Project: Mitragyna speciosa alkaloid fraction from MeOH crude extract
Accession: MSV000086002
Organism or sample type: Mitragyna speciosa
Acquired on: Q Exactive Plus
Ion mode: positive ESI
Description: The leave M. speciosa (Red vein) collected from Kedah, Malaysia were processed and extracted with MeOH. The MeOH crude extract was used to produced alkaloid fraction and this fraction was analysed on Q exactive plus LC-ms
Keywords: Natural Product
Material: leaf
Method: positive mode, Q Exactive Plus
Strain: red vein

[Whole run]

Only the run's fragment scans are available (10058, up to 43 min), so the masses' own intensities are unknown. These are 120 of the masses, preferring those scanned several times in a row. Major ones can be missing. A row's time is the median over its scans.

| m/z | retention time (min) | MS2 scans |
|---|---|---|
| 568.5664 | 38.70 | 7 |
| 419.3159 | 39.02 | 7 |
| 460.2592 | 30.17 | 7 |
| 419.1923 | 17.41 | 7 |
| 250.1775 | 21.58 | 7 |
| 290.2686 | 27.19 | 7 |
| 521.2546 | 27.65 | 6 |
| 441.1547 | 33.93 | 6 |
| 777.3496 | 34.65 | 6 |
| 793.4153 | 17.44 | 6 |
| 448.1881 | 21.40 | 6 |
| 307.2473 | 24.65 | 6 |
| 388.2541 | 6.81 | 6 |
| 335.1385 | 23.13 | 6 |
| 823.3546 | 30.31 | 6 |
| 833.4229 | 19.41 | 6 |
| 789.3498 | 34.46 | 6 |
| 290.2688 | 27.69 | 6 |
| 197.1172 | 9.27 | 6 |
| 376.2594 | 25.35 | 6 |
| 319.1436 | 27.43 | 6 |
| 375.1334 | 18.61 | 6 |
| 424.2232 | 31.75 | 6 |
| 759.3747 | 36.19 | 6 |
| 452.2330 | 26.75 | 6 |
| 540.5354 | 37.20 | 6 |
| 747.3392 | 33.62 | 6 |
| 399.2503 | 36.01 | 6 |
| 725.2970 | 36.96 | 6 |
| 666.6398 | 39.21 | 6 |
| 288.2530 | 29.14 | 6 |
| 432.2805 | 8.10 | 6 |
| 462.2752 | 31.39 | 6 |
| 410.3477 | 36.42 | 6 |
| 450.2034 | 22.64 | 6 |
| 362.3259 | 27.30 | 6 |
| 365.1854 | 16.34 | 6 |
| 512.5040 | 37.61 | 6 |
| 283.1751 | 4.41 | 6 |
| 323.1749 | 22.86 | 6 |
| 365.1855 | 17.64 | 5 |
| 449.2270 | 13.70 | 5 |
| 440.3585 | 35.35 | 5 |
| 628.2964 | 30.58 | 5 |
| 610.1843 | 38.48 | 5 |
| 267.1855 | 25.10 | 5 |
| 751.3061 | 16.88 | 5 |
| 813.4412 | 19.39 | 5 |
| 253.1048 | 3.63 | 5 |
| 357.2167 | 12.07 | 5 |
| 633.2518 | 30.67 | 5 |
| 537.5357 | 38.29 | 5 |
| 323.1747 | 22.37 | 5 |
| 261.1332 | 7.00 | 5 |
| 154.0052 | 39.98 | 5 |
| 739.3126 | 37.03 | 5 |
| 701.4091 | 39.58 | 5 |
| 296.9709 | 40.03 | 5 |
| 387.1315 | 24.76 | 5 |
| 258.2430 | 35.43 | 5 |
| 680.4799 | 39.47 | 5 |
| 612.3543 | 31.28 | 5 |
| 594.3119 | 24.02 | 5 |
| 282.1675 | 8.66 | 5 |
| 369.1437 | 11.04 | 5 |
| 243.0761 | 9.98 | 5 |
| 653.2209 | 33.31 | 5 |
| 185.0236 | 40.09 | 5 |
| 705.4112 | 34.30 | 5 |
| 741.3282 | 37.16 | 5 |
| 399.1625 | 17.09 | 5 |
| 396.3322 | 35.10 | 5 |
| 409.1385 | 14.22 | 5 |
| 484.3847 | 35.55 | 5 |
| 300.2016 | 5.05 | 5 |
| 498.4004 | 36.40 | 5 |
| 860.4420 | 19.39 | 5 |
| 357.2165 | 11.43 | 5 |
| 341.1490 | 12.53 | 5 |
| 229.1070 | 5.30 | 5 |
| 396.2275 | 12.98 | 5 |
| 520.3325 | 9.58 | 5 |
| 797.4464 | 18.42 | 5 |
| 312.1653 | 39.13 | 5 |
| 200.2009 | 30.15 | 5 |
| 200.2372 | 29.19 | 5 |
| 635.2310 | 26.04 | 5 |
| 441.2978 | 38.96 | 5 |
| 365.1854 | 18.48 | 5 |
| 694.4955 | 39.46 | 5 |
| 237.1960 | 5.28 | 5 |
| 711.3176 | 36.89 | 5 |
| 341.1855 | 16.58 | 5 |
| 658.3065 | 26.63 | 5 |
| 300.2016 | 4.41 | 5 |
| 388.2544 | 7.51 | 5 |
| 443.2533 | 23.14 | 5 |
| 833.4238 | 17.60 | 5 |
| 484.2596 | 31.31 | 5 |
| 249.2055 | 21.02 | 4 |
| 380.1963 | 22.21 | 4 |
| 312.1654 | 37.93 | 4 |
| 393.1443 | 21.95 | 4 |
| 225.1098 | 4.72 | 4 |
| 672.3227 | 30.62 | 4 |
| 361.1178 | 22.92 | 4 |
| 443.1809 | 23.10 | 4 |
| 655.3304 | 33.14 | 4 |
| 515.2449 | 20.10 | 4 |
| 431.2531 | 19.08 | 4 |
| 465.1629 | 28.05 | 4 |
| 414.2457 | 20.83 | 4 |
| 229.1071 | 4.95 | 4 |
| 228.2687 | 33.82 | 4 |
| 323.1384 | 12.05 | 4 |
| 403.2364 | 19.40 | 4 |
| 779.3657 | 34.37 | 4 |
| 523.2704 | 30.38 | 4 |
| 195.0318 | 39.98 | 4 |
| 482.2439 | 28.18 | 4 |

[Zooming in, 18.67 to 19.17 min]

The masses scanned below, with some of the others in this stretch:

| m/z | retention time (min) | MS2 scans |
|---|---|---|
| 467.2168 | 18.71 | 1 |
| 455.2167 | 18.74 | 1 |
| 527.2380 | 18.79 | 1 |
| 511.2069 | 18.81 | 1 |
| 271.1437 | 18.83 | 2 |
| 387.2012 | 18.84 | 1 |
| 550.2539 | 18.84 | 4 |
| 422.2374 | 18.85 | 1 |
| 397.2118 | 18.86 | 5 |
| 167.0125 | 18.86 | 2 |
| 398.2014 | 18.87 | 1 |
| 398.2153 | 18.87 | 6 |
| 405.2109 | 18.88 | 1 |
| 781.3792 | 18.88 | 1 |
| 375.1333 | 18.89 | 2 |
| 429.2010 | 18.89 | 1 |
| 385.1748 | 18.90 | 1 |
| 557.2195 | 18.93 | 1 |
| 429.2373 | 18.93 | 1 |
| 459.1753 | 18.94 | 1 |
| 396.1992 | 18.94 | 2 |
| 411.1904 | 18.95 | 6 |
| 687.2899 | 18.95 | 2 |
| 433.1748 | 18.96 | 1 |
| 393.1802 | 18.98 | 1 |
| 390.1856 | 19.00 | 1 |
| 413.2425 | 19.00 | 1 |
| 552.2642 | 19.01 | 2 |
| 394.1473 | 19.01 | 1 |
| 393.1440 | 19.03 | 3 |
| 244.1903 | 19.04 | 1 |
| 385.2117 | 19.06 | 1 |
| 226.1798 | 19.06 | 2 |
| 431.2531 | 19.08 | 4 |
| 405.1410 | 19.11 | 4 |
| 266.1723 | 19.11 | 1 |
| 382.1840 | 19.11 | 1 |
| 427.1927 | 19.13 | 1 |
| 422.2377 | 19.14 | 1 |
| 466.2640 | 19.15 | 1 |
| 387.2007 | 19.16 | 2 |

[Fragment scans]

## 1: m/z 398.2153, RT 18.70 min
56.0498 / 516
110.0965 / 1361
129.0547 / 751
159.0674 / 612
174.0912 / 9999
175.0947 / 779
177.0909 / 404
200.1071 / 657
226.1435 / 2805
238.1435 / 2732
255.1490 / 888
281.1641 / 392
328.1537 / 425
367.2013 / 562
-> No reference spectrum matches. Ranked ion formulas (unconfirmed): C20H32NO7+, score 0.11. Small ions: 110.0965 C7H12N+, 56.0498 C3H6N+.

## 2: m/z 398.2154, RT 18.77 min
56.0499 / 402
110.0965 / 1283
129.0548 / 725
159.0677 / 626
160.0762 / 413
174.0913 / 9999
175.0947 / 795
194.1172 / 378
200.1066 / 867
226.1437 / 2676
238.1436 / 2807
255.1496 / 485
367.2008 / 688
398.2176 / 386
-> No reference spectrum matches. Ranked ion formulas (unconfirmed): C20H32NO7+, score 0.17. Small ions: 110.0965 C7H12N+.

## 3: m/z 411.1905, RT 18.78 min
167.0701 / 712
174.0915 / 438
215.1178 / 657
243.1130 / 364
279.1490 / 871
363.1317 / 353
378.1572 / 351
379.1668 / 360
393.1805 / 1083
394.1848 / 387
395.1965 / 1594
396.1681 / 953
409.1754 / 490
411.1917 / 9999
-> C23H27N2O5+; most likely C23H26N2O5 as [M+H]+. No structure assigned.
Fragment ions:
  167.0701 = C9H11O3+
  174.0915 = C11H12NO+
  215.1178 = C13H15N2O+
  243.1130 = C14H15N2O2+
  279.1490 = C18H19N2O+
  378.1572 = C22H22N2O4+•
  379.1668 = C22H23N2O4+ loss of CH4O
  393.1805 = C23H25N2O4+ loss of H2O
  396.1681 = C22H24N2O5+•
  411.1917 = C23H27N2O5+ precursor

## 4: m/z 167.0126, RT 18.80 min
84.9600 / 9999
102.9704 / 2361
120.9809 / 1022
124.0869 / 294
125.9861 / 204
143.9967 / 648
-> Reads as inorganic or metal-containing ion.

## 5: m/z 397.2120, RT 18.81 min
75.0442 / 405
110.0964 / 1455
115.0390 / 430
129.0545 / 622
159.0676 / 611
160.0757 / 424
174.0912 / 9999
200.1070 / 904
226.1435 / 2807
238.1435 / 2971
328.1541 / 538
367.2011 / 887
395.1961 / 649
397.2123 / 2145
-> C23H29N2O4+; most likely C23H28N2O4 as [M+H]+. No structure assigned.
Fragment ions:
  75.0442 = C3H7O2+
  110.0964 = C7H12N+
  115.0390 = C5H7O3+
  129.0545 = C6H9O3+
  160.0757 = C10H10NO+
  174.0912 = C11H12NO+
  200.1070 = C13H14NO+
  226.1435 = C12H20NO3+
  238.1435 = C13H20NO3+
  328.1541 = C19H22NO4+ loss of C4H7N
  367.2011 = C22H27N2O3+ loss of CH2O
  397.2123 = C23H29N2O4+ precursor
Chance of each structure for C23H28N2O4 [M+H]+:
  Paynantheine, C=CC1CN2CCc3c([nH]c4cccc(OC)c34)C2CC1C(=COC)C(=O)OC 0.31
  other 0.69

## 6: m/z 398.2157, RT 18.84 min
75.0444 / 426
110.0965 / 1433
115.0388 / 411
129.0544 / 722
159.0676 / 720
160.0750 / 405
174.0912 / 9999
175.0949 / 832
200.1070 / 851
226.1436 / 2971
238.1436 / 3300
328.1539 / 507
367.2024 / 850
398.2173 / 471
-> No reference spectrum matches. Ranked ion formulas (unconfirmed): C20H32NO7+, score 0.16. Small ions: 110.0965 C7H12N+.

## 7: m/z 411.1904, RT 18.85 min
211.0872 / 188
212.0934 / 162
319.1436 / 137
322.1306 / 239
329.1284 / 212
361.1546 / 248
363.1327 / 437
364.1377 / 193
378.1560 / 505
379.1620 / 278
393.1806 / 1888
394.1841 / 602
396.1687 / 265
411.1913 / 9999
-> C23H27N2O5+; most likely C23H26N2O5 as [M+H]+. No structure assigned.
Fragment ions:
  211.0872 = C13H11N2O+
  319.1436 = C20H19N2O2+ loss of C3H8O3
  322.1306 = C19H18N2O3+•
  329.1284 = C21H17N2O2+
  361.1546 = C22H21N2O3+
  363.1327 = C21H19N2O4+
  378.1560 = C22H22N2O4+•
  393.1806 = C23H25N2O4+ loss of H2O
  396.1687 = C22H24N2O5+•
  411.1913 = C23H27N2O5+ precursor

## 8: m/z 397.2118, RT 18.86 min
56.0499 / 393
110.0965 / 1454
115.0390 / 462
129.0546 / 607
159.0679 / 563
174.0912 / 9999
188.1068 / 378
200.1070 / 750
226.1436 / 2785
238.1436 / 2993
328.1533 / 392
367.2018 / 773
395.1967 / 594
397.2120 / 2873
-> C23H29N2O4+; most likely C23H28N2O4 as [M+H]+. No structure assigned.
Fragment ions:
  110.0965 = C7H12N+
  115.0390 = C5H7O3+
  129.0546 = C6H9O3+
  174.0912 = C11H12NO+
  200.1070 = C13H14NO+
  226.1436 = C12H20NO3+
  238.1436 = C13H20NO3+
  367.2018 = C22H27N2O3+ loss of CH2O
  397.2120 = C23H29N2O4+ precursor
Chance of each structure for C23H28N2O4 [M+H]+:
  Paynantheine, C=CC1CN2CCc3c([nH]c4cccc(OC)c34)C2CC1C(=COC)C(=O)OC 0.16
  other 0.84

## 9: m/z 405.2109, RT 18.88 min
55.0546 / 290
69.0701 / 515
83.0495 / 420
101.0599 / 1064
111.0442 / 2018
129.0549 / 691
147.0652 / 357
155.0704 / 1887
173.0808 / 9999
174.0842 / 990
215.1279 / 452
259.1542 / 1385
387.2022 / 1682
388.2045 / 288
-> Best ion formula, uncertain: C19H33O9+.
Fragment ions:
  69.0701 = C5H9+
  83.0495 = C5H7O+
  101.0599 = C5H9O2+
  111.0442 = C6H7O2+
  129.0549 = C6H9O3+
  155.0704 = C8H11O3+
  173.0808 = C8H13O4+
  215.1279 = C11H19O4+
  259.1542 = C13H23O5+
  387.2022 = C19H31O8+ loss of H2O

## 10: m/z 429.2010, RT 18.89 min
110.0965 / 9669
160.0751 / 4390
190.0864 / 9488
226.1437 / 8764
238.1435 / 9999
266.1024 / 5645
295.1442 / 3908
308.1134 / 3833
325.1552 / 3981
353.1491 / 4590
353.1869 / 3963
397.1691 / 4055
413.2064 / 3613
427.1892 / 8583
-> Best ion formula, uncertain: C23H29N2O6+.
Fragment ions:
  110.0965 = C7H12N+
  160.0751 = C10H10NO+
  190.0864 = C11H12NO2+
  226.1437 = C12H20NO3+
  238.1435 = C13H20NO3+
  266.1024 = C13H16NO5+
  295.1442 = C18H19N2O2+
  308.1134 = C15H18NO6+
  325.1552 = C19H21N2O3+
  353.1491 = C20H21N2O4+ loss of C3H8O2
  353.1869 = C21H25N2O3+ loss of C2H4O3

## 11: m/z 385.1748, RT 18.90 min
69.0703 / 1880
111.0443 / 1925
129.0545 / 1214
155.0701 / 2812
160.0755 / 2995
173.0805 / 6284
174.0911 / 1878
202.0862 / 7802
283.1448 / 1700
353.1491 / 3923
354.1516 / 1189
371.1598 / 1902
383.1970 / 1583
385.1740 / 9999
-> Best ion formula, uncertain: C21H25N2O5+.
Fragment ions:
  69.0703 = C5H9+
  111.0443 = C6H7O2+
  129.0545 = C6H9O3+
  155.0701 = C8H11O3+
  160.0755 = C10H10NO+
  173.0805 = C8H13O4+
  174.0911 = C11H12NO+
  202.0862 = C12H12NO2+
  283.1448 = C17H19N2O2+
  353.1491 = C20H21N2O4+ loss of CH4O
  371.1598 = C20H23N2O5+ loss of CH2
  385.1740 = C21H25N2O5+ precursor

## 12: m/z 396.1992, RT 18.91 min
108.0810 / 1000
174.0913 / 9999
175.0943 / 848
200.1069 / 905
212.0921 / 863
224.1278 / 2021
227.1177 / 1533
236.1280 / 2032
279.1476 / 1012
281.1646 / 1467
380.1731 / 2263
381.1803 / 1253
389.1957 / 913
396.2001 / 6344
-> C23H27N2O4+; most likely C23H26N2O4 as [M+H]+. No structure assigned. What was isolated is the M+1 isotope of that ion.

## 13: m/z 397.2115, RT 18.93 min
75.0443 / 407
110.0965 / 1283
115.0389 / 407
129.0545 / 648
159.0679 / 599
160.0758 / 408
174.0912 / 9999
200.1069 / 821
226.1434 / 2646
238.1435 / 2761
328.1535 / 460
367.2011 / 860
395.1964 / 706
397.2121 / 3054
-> C23H29N2O4+; most likely C23H28N2O4 as [M+H]+. No structure assigned.
Fragment ions:
  75.0443 = C3H7O2+
  110.0965 = C7H12N+
  115.0389 = C5H7O3+
  129.0545 = C6H9O3+
  160.0758 = C10H10NO+
  174.0912 = C11H12NO+
  200.1069 = C13H14NO+
  226.1434 = C12H20NO3+
  238.1435 = C13H20NO3+
  328.1535 = C19H22NO4+ loss of C4H7N
  367.2011 = C22H27N2O3+ loss of CH2O
  397.2121 = C23H29N2O4+ precursor
Chance of each structure for C23H28N2O4 [M+H]+:
  Paynantheine, C=CC1CN2CCc3c([nH]c4cccc(OC)c34)C2CC1C(=COC)C(=O)OC 0.16
  other 0.84

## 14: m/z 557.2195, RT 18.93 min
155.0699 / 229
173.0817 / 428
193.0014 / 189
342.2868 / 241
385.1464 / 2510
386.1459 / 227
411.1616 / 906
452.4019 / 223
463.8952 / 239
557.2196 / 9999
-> C24H38NaO13+; most likely C24H38O13 as [M+Na]+. No structure assigned. Likely class: Carboxylic acids and derivatives. Another ion of the same compound would help confirm this.
Fragment ions:
  155.0699 = C8H11O3+
  173.0817 = C8H13O4+
  385.1464 = C16H26NaO9+
  411.1616 = C18H28NaO9+
  557.2196 = C24H38NaO13+ precursor

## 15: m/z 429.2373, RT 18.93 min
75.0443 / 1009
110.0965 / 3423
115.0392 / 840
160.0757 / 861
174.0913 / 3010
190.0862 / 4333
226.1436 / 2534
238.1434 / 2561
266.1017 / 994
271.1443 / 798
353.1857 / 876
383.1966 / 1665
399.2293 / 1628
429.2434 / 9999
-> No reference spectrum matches. Ranked ion formulas (unconfirmed): C24H33N2O5+, score 0.18. Losses from the precursor: C2H6O to 383.1966. Small ions: 115.0392 C5H7O3+, 110.0965 C7H12N+, 75.0443 C3H7O2+.

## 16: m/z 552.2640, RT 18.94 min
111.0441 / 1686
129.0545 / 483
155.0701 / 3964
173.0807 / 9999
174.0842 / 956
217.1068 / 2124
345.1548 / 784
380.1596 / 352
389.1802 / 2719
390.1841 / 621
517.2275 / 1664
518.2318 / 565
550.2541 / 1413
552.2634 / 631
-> Elutes with scan 14, and the two masses fit one molecule, C24H38O13, as [M+Na]+ there and [M+NH4]+ here. That would make the ion C24H42NO13+.
Fragment ions:
  111.0441 = C6H7O2+
  129.0545 = C6H9O3+
  155.0701 = C8H11O3+
  173.0807 = C8H13O4+
  217.1068 = C10H17O5+
  345.1548 = C16H25O8+
  389.1802 = C18H29O9+
  517.2275 = C24H37O12+ loss of H2O + NH3
  552.2634 = C24H42NO13+ precursor
Chance of each structure for C24H38O13 [M+NH4]+:
  O=C(O)CCCCC(=O)OCCOC(=O)CCCCC(=O)OCCOC(=O)CCCCC(=O)OCCO (in silico) 0.08
  O=C(O)CCCCC(=O)OCCOCCOC(=O)CCCCC(=O)OCCOC(=O)CCCCC(=O)O (in silico) 0.03
  other 0.89

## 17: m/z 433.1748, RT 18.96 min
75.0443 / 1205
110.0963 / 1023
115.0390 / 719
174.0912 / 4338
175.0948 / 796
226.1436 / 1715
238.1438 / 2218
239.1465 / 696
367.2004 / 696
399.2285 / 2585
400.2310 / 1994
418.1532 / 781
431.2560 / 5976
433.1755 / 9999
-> Best ion formula, uncertain: C23H26N2NaO5+. Another ion of the same compound would help confirm this.

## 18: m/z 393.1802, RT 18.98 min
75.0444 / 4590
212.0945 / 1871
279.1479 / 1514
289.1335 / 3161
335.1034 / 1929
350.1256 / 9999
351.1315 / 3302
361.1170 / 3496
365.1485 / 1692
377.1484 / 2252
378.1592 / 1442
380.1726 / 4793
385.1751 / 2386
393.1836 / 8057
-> Best ion formula, uncertain: C23H25N2O4+. This scan alone may not settle the call.
Fragment ions:
  75.0444 = C3H7O2+
  212.0945 = C13H12N2O+•
  279.1479 = C18H19N2O+
  289.1335 = C19H17N2O+
  335.1034 = C19H15N2O4+ loss of C4H10
  350.1256 = C20H18N2O4+•
  365.1485 = C21H21N2O4+ loss of C2H4
  377.1484 = C22H21N2O4+ loss of CH4
  378.1592 = C22H22N2O4+•
  380.1726 = C22H24N2O4+•
  393.1836 = C23H25N2O4+ precursor

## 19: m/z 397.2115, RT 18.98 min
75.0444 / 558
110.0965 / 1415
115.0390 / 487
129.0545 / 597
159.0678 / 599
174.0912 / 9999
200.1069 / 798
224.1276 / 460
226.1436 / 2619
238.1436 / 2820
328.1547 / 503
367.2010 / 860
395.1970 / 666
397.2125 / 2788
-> C23H29N2O4+; most likely C23H28N2O4 as [M+H]+. No structure assigned.
Fragment ions:
  75.0444 = C3H7O2+
  110.0965 = C7H12N+
  115.0390 = C5H7O3+
  129.0545 = C6H9O3+
  174.0912 = C11H12NO+
  200.1069 = C13H14NO+
  224.1276 = C12H18NO3+
  226.1436 = C12H20NO3+
  238.1436 = C13H20NO3+
  328.1547 = C19H22NO4+ loss of C4H7N
  367.2010 = C22H27N2O3+ loss of CH2O
  397.2125 = C23H29N2O4+ precursor
Chance of each structure for C23H28N2O4 [M+H]+:
  Paynantheine, C=CC1CN2CCc3c([nH]c4cccc(OC)c34)C2CC1C(=COC)C(=O)OC 0.31
  other 0.69

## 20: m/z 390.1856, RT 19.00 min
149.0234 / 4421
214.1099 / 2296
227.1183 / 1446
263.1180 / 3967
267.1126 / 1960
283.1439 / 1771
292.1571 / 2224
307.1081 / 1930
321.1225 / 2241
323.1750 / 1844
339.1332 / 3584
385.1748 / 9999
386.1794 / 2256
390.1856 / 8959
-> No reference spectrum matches. No confident formula.

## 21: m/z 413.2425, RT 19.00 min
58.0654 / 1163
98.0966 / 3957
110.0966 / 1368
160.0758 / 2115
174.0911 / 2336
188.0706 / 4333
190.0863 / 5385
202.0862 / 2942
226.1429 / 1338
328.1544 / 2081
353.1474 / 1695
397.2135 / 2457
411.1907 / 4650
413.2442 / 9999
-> Ion formula C24H33N2O4+; adduct and structure open. Another ion of the same compound would help confirm this.
Fragment ions:
  58.0654 = C3H8N+
  98.0966 = C6H12N+
  110.0966 = C7H12N+
  160.0758 = C10H10NO+
  174.0911 = C11H12NO+
  188.0706 = C11H10NO2+
  190.0863 = C11H12NO2+
  202.0862 = C12H12NO2+
  226.1429 = C12H20NO3+
  328.1544 = C19H22NO4+ loss of C5H11N
  397.2135 = C23H29N2O4+ loss of CH4
  413.2442 = C24H33N2O4+ precursor

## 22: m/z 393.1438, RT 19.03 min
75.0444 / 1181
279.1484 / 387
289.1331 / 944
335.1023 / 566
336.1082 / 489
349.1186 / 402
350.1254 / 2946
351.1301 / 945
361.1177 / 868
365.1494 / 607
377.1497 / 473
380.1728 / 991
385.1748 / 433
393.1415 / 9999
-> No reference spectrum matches. No confident formula. Losses from the precursor: CO to 365.1494, CH4O to 361.1177. Small ions: 75.0444 C3H7O2+.

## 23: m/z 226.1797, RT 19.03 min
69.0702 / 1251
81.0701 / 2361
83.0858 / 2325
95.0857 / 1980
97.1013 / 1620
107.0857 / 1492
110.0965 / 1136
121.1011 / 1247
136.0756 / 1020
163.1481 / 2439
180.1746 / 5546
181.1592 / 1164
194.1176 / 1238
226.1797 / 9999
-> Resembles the [M+H-H2O]+ spectrum of FA 13:1;O2 (m/z 227.1642); the precursor differs by +HN -O. Ion formula C13H24NO2+. The scaffold is a hypothesis.
Fragment ions:
  69.0702 = C5H9+
  81.0701 = C6H9+
  83.0858 = C6H11+
  95.0857 = C7H11+
  97.1013 = C7H13+
  107.0857 = C8H11+
  110.0965 = C7H12N+
  121.1011 = C9H13+
  163.1481 = C12H19+ loss of CH5NO2
  180.1746 = C12H22N+ loss of CH2O2
  181.1592 = C12H21O+ loss of CH3NO
  226.1797 = C13H24NO2+ precursor

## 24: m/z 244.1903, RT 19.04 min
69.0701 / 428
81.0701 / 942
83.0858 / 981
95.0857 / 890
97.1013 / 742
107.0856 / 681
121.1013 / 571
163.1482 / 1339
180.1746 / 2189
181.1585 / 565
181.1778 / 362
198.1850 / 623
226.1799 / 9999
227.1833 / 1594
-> C13H26NO3+; most likely C13H25NO3 as [M+H]+. No structure assigned.
Fragment ions:
  69.0701 = C5H9+
  81.0701 = C6H9+
  83.0858 = C6H11+
  95.0857 = C7H11+
  97.1013 = C7H13+
  107.0856 = C8H11+
  121.1013 = C9H13+
  163.1482 = C12H19+
  180.1746 = C12H22N+ loss of CH2O2 + H2O
  181.1585 = C12H21O+ loss of CH5NO2
  198.1850 = C12H24NO+ loss of CH2O2
  226.1799 = C13H24NO2+ loss of H2O
Chance of each structure for C13H25NO3 [M+H]+:
  13-amino-13-oxotridecanoic acid, NC(=O)CCCCCCCCCCCC(=O)O (in silico) 0.21
  other 0.79

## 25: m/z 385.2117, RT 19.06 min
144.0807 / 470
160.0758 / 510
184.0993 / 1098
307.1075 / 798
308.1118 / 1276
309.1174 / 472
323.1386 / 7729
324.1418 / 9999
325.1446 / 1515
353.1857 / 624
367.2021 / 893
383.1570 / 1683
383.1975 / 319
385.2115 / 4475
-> Best ion formula, uncertain: C22H29N2O4+.

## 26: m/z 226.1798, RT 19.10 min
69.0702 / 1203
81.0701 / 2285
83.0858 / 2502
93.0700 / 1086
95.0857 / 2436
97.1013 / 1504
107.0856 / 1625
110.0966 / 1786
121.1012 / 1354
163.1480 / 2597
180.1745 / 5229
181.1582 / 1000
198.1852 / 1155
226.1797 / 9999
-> Appears at about the same time as scan 24, and the two masses fit one molecule, C13H25NO3, as [M+H]+ there and [M+H-H2O]+ here. The ion is then C13H24NO2+.
Fragment ions:
  69.0702 = C5H9+
  81.0701 = C6H9+
  83.0858 = C6H11+
  93.0700 = C7H9+
  95.0857 = C7H11+
  97.1013 = C7H13+
  107.0856 = C8H11+
  110.0966 = C7H12N+
  121.1012 = C9H13+
  163.1480 = C12H19+ loss of CH5NO2
  180.1745 = C12H22N+ loss of CH2O2
  181.1582 = C12H21O+ loss of CH3NO
  226.1797 = C13H24NO2+ precursor

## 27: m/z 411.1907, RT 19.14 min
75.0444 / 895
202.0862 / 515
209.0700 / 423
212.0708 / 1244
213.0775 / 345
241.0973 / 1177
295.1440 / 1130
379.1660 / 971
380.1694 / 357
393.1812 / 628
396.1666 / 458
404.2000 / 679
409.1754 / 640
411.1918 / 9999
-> C23H27N2O5+; most likely C23H26N2O5 as [M+H]+. No structure assigned.
Fragment ions:
  75.0444 = C3H7O2+
  202.0862 = C12H12NO2+
  209.0700 = C13H9N2O+
  212.0708 = C13H10NO2+
  213.0775 = C13H11NO2+•
  241.0973 = C14H13N2O2+
  295.1440 = C18H19N2O2+
  379.1660 = C22H23N2O4+ loss of CH4O
  393.1812 = C23H25N2O4+ loss of H2O
  396.1666 = C22H24N2O5+•
  411.1918 = C23H27N2O5+ precursor

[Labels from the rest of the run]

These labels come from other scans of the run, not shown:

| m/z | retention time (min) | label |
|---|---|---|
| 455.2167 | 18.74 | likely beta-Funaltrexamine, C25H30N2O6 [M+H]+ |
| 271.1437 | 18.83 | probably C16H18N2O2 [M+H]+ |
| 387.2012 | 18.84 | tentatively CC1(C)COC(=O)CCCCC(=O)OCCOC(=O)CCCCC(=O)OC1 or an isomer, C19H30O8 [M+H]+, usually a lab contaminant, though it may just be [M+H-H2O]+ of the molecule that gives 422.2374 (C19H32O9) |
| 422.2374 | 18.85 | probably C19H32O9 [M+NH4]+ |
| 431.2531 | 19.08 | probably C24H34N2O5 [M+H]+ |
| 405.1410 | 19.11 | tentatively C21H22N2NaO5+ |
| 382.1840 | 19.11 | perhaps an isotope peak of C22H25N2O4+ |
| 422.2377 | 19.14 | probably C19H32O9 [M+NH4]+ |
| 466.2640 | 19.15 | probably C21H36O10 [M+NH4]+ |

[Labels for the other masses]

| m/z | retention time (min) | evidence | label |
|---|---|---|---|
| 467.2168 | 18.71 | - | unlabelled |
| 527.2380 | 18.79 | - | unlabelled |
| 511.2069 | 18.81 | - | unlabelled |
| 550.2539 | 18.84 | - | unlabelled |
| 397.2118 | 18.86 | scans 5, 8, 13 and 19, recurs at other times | probably C23H28N2O4 [M+H]+ (perhaps background, or a peak's tail) |
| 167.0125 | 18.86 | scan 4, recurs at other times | probably an inorganic or metal-containing ion (perhaps background, or a peak's tail) |
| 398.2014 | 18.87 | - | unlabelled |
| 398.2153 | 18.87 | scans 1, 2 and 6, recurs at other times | unlabelled (perhaps background, or a peak's tail) |
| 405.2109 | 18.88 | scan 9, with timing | probably [M+H]+ of the molecule that gives 422.2374 (C19H32O9) |
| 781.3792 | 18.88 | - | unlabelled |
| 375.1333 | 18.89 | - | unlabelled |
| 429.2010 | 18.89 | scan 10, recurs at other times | tentatively C23H29N2O6+ (perhaps background, or a peak's tail) |
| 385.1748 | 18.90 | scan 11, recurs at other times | tentatively C21H25N2O5+ (perhaps background, or a peak's tail) |
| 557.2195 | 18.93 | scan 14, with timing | probably [M+Na]+ of the molecule that gives 552.2642 (C24H38O13) |
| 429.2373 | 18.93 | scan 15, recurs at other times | unlabelled (perhaps background, or a peak's tail) |
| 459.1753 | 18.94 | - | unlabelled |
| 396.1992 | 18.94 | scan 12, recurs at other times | perhaps an isotope peak of C23H27N2O4+ (perhaps background, or a peak's tail) |
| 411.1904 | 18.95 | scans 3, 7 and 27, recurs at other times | probably C23H26N2O5 [M+H]+ (perhaps background, or a peak's tail) |
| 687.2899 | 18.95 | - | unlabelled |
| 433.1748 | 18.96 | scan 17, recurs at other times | tentatively C23H26N2NaO5+ (perhaps background, or a peak's tail) |
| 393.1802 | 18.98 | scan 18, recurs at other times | tentatively C23H25N2O4+ (perhaps background, or a peak's tail) |
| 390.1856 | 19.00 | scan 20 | unlabelled |
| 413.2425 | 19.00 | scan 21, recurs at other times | probably C24H33N2O4+ (perhaps background, or a peak's tail) |
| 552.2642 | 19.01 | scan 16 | probably C24H38O13 [M+NH4]+ |
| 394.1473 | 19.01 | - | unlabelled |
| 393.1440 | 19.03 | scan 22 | unlabelled |
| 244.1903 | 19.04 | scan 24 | probably C13H25NO3 [M+H]+ |
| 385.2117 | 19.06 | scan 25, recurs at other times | tentatively C22H29N2O4+ (perhaps background, or a peak's tail) |
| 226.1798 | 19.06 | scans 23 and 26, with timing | probably [M+H-H2O]+ of the molecule that gives 244.1903 (C13H25NO3) |
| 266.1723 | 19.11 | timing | probably [M+Na]+ of the molecule that gives 244.1903 (C13H25NO3) |
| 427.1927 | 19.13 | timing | probably [M+Na]+ of the molecule that gives 422.2377 (C19H32O9) |
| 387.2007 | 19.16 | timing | probably [M+H-H2O]+ of the molecule that gives 422.2377 (C19H32O9) |

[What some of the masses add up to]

- At 18.85 min, 2 masses probably come from one molecule, C19H32O9: 422.2374 [M+NH4]+ and 405.2109 [M+H]+.
- At 19.01 min, 2 masses probably come from one molecule, C24H38O13: 552.2642 [M+NH4]+ and 557.2195 [M+Na]+.
- At 19.04 min, 3 masses probably come from one molecule, C13H25NO3: 244.1903 [M+H]+, 266.1723 [M+Na]+ and 226.1798 [M+H-H2O]+.
- At 19.14 min, 3 masses probably come from one molecule, C19H32O9: 422.2377 [M+NH4]+, 427.1927 [M+Na]+ and 387.2007 [M+H-H2O]+.